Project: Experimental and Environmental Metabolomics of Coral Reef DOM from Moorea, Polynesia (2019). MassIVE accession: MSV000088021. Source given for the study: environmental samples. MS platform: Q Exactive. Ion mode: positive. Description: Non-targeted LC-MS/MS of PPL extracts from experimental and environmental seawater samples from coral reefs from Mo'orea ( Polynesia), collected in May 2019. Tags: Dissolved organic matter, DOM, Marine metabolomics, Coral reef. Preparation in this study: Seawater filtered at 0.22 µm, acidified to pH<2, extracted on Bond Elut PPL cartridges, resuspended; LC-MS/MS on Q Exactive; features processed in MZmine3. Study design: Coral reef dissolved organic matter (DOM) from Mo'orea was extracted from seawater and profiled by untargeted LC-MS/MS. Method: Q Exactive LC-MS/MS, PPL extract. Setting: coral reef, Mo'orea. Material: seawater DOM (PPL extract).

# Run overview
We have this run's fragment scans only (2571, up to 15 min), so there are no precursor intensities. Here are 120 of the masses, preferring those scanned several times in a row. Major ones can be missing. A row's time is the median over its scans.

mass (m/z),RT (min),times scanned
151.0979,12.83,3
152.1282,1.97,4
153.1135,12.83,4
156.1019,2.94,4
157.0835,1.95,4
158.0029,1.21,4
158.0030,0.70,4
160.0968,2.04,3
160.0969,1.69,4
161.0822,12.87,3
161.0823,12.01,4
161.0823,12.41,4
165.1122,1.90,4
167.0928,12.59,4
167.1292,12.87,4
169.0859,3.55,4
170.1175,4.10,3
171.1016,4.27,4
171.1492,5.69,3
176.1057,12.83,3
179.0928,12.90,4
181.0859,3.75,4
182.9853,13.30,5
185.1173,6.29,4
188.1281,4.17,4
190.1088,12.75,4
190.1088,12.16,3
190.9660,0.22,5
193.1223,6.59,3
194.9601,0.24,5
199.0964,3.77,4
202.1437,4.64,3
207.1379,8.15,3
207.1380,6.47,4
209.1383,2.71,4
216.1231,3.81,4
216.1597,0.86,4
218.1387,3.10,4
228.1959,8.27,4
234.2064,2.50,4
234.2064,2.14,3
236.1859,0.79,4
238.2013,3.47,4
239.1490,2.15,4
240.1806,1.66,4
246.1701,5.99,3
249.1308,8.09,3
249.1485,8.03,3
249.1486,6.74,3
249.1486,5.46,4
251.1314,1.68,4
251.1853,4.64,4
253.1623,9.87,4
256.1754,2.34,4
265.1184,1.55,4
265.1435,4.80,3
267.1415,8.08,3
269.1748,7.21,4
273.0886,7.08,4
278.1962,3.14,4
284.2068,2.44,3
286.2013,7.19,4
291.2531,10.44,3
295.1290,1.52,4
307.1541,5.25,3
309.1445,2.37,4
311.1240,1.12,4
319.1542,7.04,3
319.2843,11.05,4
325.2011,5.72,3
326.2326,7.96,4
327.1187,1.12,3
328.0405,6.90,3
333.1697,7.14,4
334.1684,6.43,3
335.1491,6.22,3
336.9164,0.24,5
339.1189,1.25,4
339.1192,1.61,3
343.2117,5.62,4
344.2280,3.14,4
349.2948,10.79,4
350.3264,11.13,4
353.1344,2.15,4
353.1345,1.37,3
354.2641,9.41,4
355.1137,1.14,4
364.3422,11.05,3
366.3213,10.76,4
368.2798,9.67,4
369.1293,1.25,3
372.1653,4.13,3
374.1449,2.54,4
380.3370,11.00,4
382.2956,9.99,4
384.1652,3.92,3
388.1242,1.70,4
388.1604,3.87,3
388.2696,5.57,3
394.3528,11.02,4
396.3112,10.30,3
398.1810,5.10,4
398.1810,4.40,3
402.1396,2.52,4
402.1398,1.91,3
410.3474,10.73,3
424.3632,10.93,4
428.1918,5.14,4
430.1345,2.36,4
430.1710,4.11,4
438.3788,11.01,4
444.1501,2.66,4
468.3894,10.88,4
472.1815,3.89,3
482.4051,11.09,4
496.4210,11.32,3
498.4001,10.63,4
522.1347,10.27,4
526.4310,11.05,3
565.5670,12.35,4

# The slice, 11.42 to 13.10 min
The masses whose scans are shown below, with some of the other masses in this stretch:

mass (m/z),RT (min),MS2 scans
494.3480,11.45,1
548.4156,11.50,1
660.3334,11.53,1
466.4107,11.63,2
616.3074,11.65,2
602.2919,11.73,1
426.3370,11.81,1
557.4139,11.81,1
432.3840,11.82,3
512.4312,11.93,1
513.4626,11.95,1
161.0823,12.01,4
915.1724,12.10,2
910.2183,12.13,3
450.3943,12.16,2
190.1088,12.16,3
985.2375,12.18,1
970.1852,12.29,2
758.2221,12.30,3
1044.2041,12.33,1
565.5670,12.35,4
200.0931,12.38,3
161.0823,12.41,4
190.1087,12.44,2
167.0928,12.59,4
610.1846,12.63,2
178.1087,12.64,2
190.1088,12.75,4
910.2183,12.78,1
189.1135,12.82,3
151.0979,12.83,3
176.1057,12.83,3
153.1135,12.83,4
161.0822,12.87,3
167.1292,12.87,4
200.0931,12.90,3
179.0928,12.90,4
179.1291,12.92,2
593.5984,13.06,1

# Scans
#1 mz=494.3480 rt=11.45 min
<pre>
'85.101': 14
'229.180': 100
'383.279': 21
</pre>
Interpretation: The ion is best explained as C28H48NO6+.
Assigned peaks: 85.101: C6H13+; 229.180: C13H25O3+; 383.279: C22H39O5+

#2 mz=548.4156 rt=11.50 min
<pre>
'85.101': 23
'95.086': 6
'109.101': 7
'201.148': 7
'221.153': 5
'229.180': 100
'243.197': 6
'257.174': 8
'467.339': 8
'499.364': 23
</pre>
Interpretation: C29H58NO8+; most likely C29H54O8 as [M+NH4]+. No structure assigned.
Assigned peaks: 85.101: C6H13+; 95.086: C7H11+; 109.101: C8H13+; 201.148: C11H21O3+; 221.153: C14H21O2+; 229.180: C13H25O3+; 243.197: C14H27O3+; 257.174: C14H25O4+; 499.364: C28H51O7+

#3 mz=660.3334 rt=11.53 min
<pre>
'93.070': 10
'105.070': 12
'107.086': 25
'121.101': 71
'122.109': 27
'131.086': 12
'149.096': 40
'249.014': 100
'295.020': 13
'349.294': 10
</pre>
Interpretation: By mass alone: 149.096 C10H13O+, 131.086 C10H11+, 107.086 C8H11+, 105.070 C8H9+, 93.070 C7H9+.

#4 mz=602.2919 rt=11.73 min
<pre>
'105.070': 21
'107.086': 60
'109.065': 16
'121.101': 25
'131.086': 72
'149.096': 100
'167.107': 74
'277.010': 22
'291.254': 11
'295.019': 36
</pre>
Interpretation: By mass alone: 167.107 C10H15O2+, 149.096 C10H13O+, 131.086 C10H11+, 109.065 C7H9O+, 107.086 C8H11+, 105.070 C8H9+.

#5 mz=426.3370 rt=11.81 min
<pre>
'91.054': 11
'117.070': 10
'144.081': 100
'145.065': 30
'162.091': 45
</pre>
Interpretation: Ion formula C28H44NO2+; adduct and structure open.
Assigned peaks: 91.054: C7H7+; 117.070: C9H9+; 144.081: C10H10N+; 145.065: C10H9O+; 162.091: C10H12NO+

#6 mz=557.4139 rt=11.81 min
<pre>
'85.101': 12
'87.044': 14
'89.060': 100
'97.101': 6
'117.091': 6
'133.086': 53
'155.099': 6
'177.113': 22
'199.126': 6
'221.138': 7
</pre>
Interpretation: By mass alone: 133.086 C6H13O3+, 117.091 C6H13O2+, 97.101 C7H13+, 89.060 C4H9O2+, 87.044 C4H7O2+, 85.101 C6H13+.

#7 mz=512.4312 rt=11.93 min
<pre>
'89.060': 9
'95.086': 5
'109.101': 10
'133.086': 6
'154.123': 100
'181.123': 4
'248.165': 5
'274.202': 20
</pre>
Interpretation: C30H58NO5+; most likely C30H57NO5 as [M+H]+. No structure assigned.
Assigned peaks: 95.086: C7H11+; 109.101: C8H13+; 154.123: C9H16NO+; 181.123: C11H17O2+; 248.165: C15H22NO2+; 274.202: C14H28NO4+

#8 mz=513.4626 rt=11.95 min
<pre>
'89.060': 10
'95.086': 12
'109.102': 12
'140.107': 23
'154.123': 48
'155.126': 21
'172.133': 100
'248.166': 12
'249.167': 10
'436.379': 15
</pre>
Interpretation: Best ion formula, uncertain: C30H61N2O4+.
Assigned peaks: 95.086: C7H11+; 109.102: C8H13+; 140.107: C8H14NO+; 154.123: C9H16NO+; 172.133: C9H18NO2+; 248.166: C15H22NO2+; 436.379: C27H50NO3+

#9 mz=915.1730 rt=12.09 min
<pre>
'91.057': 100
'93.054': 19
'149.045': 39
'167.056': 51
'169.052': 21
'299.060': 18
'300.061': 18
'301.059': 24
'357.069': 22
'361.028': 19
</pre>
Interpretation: By mass alone: 93.054 C3H9O3+.

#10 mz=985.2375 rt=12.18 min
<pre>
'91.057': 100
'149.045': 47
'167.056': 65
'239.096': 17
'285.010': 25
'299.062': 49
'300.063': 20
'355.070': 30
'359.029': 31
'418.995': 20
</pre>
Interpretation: Likely siloxane background ion.

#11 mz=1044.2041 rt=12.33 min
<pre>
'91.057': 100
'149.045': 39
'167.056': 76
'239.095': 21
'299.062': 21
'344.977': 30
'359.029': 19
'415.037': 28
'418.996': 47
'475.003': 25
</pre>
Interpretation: Likely siloxane background ion.

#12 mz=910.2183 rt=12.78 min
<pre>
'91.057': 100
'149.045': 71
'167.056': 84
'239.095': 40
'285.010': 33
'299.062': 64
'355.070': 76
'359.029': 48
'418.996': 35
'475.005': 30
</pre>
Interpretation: Likely siloxane background ion.

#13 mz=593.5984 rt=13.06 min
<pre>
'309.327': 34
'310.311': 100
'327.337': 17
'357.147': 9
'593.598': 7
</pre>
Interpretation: Likely CCCCCCCCCCCCCCCCCC(=O)NCCNC(=O)CCCCCCCCCCCCCCCCC or a close isomer (C38H76N2O2, [M+H]+). Class: Fatty Acyls.
Assigned peaks: 309.327: C20H41N2+; 310.311: C20H40NO+; 327.337: C20H43N2O+; 593.598: C38H77N2O2+ (precursor)

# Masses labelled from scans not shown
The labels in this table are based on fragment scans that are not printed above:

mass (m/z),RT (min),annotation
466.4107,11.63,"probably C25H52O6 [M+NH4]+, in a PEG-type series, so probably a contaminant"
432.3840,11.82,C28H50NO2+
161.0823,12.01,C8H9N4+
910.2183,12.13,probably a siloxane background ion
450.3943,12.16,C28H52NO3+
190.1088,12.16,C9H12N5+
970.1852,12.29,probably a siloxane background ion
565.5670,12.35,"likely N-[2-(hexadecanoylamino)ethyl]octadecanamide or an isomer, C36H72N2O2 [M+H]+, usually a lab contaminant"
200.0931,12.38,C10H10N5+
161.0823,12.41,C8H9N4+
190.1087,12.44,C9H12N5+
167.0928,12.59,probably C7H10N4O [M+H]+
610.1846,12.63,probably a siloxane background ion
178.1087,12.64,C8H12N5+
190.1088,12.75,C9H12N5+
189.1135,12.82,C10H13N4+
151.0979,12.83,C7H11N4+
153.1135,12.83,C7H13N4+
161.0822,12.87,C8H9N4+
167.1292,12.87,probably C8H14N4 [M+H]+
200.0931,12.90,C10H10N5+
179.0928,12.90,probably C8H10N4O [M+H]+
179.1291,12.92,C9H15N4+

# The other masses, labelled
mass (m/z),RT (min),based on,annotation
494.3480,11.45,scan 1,C28H48NO6+
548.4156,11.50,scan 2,probably C29H54O8 [M+NH4]+
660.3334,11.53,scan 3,not assigned
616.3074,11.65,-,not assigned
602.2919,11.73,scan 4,not assigned
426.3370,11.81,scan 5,C28H44NO2+
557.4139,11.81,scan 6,not assigned
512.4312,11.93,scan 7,probably C30H57NO5 [M+H]+
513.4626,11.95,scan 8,tentatively C30H61N2O4+
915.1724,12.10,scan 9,not assigned
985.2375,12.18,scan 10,probably a siloxane background ion
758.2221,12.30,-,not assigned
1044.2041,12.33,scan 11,probably a siloxane background ion
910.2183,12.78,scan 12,probably a siloxane background ion
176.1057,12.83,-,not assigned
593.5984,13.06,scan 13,"likely CCCCCCCCCCCCCCCCCC(=O)NCCNC(=O)CCCCCCCCCCCCCCCCC or an isomer, C38H76N2O2 [M+H]+, usually a lab contaminant"